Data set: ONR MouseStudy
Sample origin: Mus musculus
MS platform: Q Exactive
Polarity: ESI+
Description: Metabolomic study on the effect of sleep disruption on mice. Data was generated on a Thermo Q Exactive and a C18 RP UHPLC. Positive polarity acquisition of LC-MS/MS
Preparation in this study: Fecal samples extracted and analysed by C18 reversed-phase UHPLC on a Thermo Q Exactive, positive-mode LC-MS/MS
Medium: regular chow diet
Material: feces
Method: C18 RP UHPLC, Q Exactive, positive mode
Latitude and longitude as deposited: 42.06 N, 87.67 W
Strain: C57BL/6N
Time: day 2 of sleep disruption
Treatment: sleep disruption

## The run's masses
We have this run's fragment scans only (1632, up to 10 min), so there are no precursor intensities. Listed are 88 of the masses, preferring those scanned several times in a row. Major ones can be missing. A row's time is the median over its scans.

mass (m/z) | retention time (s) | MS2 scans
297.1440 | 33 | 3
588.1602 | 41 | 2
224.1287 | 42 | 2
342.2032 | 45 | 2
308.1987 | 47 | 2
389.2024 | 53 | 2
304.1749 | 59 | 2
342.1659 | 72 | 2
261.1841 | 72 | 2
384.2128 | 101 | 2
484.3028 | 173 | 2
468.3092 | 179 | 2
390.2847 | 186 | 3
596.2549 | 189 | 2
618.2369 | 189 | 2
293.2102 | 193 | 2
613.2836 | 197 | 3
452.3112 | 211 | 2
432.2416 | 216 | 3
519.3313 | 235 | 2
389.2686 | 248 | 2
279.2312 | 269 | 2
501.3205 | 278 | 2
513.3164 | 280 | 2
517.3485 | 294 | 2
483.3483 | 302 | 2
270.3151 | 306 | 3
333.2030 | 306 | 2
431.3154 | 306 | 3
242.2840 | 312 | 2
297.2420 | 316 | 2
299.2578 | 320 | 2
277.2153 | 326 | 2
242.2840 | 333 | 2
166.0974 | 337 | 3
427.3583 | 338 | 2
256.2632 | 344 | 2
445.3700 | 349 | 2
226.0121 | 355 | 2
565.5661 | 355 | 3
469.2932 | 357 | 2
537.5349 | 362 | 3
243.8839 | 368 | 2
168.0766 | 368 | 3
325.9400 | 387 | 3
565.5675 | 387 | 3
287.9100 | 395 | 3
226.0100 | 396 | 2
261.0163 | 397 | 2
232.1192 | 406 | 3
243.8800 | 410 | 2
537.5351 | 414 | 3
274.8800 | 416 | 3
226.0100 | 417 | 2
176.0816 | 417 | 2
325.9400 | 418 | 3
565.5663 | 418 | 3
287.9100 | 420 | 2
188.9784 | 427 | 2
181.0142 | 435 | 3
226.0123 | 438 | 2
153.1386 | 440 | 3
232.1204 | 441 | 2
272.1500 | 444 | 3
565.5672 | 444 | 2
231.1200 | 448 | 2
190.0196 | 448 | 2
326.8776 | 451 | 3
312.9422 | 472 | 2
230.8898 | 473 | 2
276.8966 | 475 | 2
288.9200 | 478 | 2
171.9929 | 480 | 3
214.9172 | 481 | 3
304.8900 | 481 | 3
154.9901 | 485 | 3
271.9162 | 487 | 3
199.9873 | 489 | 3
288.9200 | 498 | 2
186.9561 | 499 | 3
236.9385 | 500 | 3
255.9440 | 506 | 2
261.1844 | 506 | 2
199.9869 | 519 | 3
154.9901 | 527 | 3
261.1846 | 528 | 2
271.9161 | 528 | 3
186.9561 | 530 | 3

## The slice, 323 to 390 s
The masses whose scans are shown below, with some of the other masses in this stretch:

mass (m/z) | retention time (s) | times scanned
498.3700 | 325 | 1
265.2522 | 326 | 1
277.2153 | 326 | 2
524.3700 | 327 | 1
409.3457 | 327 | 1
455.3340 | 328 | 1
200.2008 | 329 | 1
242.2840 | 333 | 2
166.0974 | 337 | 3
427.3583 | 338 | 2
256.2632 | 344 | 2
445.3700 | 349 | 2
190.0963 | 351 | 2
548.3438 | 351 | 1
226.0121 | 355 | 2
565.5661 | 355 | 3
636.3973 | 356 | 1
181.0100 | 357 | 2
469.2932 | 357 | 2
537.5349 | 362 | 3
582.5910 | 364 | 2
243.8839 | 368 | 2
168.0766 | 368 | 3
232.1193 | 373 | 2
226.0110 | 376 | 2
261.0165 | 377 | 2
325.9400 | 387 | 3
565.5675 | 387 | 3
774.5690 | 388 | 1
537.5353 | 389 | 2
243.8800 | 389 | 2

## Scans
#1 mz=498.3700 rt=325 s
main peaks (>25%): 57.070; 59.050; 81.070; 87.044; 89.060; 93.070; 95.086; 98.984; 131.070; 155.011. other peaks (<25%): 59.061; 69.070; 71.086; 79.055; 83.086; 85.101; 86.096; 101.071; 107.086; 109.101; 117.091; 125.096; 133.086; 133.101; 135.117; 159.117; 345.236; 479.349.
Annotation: Low-mass fragments fit 159.117 C12H15+, 135.117 C10H15+, 133.101 C10H13+, 109.101 C8H13+, 107.086 C8H11+, 101.071 C4H9N2O+, 95.086 C7H11+, 93.070 C7H9+, 89.060 C4H9O2+, 87.044 C4H7O2+, 86.096 C5H12N+, 85.101 C6H13+, 83.086 C6H11+, 81.070 C6H9+, 79.055 C6H7+, 71.086 C5H11+, 69.070 C5H9+, 59.061 C2H7N2+, 59.050 C3H7O+, 57.070 C4H9+.

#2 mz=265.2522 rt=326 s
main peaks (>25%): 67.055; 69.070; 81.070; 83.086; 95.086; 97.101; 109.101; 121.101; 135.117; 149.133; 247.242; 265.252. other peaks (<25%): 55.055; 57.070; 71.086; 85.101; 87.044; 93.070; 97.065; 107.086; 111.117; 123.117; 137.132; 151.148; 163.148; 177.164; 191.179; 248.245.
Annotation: The ion is C18H33O+.
Peaks:
- m/z 265.252 C18H33O+ precursor
- m/z 247.242 C18H31+ (H2O lost)
- m/z 191.179 C14H23+ (C4H10O lost)
- m/z 177.164 C13H21+ (C5H12O lost)
- m/z 163.148 C12H19+
- m/z 151.148 C11H19+
- m/z 149.133 C11H17+
- m/z 137.132 C10H17+
- m/z 135.117 C10H15+
- m/z 123.117 C9H15+
- m/z 121.101 C9H13+
- m/z 111.117 C8H15+
- m/z 109.101 C8H13+
- m/z 107.086 C8H11+
- m/z 97.101 C7H13+
- m/z 97.065 C6H9O+
- m/z 95.086 C7H11+
- m/z 93.070 C7H9+
- m/z 85.101 C6H13+
- m/z 83.086 C6H11+
- m/z 81.070 C6H9+
- m/z 71.086 C5H11+
- m/z 69.070 C5H9+
- m/z 67.055 C5H7+
- m/z 57.070 C4H9+
- m/z 55.055 C4H7+

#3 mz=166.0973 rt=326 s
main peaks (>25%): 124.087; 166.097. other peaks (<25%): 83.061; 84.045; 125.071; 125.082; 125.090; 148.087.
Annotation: Ion C8H12N3O+, likely [M+H]+ of C8H11N3O; structure open.
Peaks:
- m/z 166.097 C8H12N3O+ precursor
- m/z 148.087 C8H10N3+ (H2O lost)
- m/z 125.071 C6H9N2O+ (C2H3N lost)
- m/z 124.087 C6H10N3+ (C2H2O lost)
- m/z 84.045 C4H6NO+ (C4H6N2 lost)
- m/z 83.061 C4H7N2+ (C4H5NO lost)
Chance of each structure for C8H11N3O [M+H]+:
- 0.09 N-(2,5-dimethylpyrimidin-4-yl)acetamide, CC(=O)Nc1nc(C)ncc1C (in silico)
- 0.04 CC(=O)Nc1cnc(C)nc1C (in silico)
- 0.04 CC(=O)Nc1nc(C)cnc1C (in silico)
- 0.83 something else

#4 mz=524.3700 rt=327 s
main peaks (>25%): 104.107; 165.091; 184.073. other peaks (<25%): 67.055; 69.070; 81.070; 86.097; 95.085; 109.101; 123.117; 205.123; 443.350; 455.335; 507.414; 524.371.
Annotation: [M+H]+ of LPC 18:0, C26H54NO7P (rule-based lipid annotation).
Peaks:
- m/z 524.371 C26H55NO7P+ precursor
- m/z 205.123 C13H17O2+
- m/z 184.073 C5H15NO4P+
- m/z 165.091 C10H13O2+
- m/z 123.117 C9H15+
- m/z 109.101 C8H13+
- m/z 104.107 C5H14NO+
- m/z 95.085 C7H11+
- m/z 86.097 C5H12N+
- m/z 81.070 C6H9+
- m/z 69.070 C5H9+
- m/z 67.055 C5H7+

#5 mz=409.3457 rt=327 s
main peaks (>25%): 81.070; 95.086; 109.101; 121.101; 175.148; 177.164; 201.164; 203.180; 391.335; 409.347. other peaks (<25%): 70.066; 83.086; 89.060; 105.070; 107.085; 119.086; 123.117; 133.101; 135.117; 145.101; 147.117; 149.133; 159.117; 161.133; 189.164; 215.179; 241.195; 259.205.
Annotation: Formula only (level 4): ion C29H45O+; adduct uncertain.
Peaks:
- m/z 409.347 C29H45O+ precursor
- m/z 391.335 C29H43+ (H2O lost)
- m/z 259.205 C18H27O+
- m/z 241.195 C18H25+
- m/z 215.179 C16H23+
- m/z 203.180 C15H23+
- m/z 201.164 C15H21+
- m/z 189.164 C14H21+
- m/z 177.164 C13H21+
- m/z 175.148 C13H19+
- m/z 161.133 C12H17+
- m/z 159.117 C12H15+
- m/z 149.133 C11H17+
- m/z 147.117 C11H15+
- m/z 145.101 C11H13+
- m/z 135.117 C10H15+
- m/z 133.101 C10H13+
- m/z 123.117 C9H15+
- m/z 121.101 C9H13+
- m/z 119.086 C9H11+
- m/z 109.101 C8H13+
- m/z 107.085 C8H11+
- m/z 105.070 C8H9+
- m/z 95.086 C7H11+
- m/z 83.086 C6H11+
- m/z 81.070 C6H9+

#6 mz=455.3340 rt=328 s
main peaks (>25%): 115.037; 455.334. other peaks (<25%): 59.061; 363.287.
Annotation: Ion C24H48NaO6+, likely [M+Na]+ of C24H48O6; structure open.
Peaks:
- m/z 455.334 C24H48NaO6+ precursor
- m/z 115.037 C3H8NaO3+

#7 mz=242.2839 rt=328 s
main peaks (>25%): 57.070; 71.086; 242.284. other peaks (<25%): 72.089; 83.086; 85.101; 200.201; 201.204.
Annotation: The ion is C16H36N+.
Peaks:
- m/z 242.284 C16H36N+ precursor
- m/z 85.101 C6H13+
- m/z 83.086 C6H11+
- m/z 71.086 C5H11+
- m/z 57.070 C4H9+

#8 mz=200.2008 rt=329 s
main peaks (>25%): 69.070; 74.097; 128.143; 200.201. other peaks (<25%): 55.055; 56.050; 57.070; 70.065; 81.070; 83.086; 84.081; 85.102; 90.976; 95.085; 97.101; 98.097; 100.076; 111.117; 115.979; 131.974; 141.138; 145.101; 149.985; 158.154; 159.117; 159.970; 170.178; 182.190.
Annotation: The ion is C12H26NO+.
Peaks:
- m/z 200.201 C12H26NO+ precursor
- m/z 182.190 C12H24N+ (H2O lost)
- m/z 158.154 C9H20NO+ (C3H6 lost)
- m/z 128.143 C8H18N+ (C4H8O lost)
- m/z 111.117 C8H15+ (C4H11NO lost)
- m/z 100.076 C5H10NO+
- m/z 98.097 C6H12N+
- m/z 97.101 C7H13+
- m/z 95.085 C7H11+
- m/z 85.102 C6H13+
- m/z 84.081 C5H10N+
- m/z 83.086 C6H11+
- m/z 81.070 C6H9+
- m/z 74.097 C4H12N+
- m/z 70.065 C4H8N+
- m/z 69.070 C5H9+
- m/z 57.070 C4H9+
- m/z 56.050 C3H6N+
- m/z 55.055 C4H7+

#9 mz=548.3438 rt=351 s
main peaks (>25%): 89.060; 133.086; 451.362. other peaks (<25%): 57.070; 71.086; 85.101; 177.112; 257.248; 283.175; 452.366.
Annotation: [M+NH4]+ of C24H50O10S; a weak lead is CCCCCCCCCCCCOCCOCCOCCOCCOCCOCCOS(=O)(=O)O or something close to it.
Peaks:
- m/z 451.362 C24H51O7+ (H3NO3S lost)
- m/z 257.248 C16H33O2+
- m/z 177.112 C8H17O4+
- m/z 133.086 C6H13O3+
- m/z 89.060 C4H9O2+
- m/z 85.101 C6H13+
- m/z 71.086 C5H11+
- m/z 57.070 C4H9+

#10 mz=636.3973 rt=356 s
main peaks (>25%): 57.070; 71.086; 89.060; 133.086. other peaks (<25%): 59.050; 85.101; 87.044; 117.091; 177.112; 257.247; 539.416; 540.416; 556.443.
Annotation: Ion C28H62NO12S+, likely [M+NH4]+ of C28H58O12S; structure open.
Peaks:
- m/z 539.416 C28H59O9+ (H3NO3S lost)
- m/z 257.247 C16H33O2+
- m/z 177.112 C8H17O4+
- m/z 133.086 C6H13O3+
- m/z 117.091 C6H13O2+
- m/z 89.060 C4H9O2+
- m/z 87.044 C4H7O2+
- m/z 85.101 C6H13+
- m/z 71.086 C5H11+
- m/z 59.050 C3H7O+
- m/z 57.070 C4H9+
Chance of each structure for C28H58O12S [M+NH4]+:
- 0.50 CCCCCCCCCCCCOCCOCCOCCOCCOCCOCCOCCOCCOS(=O)(=O)O
- 0.50 something else

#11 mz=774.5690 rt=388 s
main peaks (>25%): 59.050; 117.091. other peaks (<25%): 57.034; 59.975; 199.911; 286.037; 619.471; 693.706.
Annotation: Low-mass fragments fit 59.050 C3H7O+, 57.034 C3H5O+.

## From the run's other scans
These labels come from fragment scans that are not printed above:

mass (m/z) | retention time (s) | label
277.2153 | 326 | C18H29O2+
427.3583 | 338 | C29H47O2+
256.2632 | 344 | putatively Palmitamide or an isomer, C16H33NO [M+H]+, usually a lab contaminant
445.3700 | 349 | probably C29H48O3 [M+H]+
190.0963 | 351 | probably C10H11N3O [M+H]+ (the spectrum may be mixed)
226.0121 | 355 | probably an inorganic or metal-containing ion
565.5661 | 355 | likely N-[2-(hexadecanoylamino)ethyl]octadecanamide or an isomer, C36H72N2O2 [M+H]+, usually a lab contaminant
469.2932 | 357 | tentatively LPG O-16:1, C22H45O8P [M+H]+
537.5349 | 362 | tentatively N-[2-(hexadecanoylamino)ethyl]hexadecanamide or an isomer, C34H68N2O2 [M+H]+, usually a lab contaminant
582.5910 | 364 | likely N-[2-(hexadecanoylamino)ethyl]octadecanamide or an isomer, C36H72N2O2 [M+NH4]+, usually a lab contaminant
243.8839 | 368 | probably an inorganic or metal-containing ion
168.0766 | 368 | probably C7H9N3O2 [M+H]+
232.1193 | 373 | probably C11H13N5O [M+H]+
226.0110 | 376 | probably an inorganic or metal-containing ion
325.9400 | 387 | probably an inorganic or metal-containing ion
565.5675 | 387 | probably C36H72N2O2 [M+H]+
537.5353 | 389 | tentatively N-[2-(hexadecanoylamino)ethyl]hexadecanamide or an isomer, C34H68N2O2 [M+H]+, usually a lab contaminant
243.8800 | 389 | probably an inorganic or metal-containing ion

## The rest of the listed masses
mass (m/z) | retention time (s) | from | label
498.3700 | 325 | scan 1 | unknown
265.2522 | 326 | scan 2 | C18H33O+
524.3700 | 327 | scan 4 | LPC 18:0, C26H54NO7P [M+H]+
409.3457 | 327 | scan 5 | C29H45O+
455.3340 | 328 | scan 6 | probably C24H48O6 [M+Na]+
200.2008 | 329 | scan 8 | C12H26NO+
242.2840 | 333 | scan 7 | C16H36N+
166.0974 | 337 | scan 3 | probably C8H11N3O [M+H]+
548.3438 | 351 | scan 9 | tentatively CCCCCCCCCCCCOCCOCCOCCOCCOCCOCCOS(=O)(=O)O or an isomer, C24H50O10S [M+NH4]+, usually a lab contaminant
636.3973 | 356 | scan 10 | probably C28H58O12S [M+NH4]+
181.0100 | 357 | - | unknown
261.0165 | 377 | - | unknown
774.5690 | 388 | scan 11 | unknown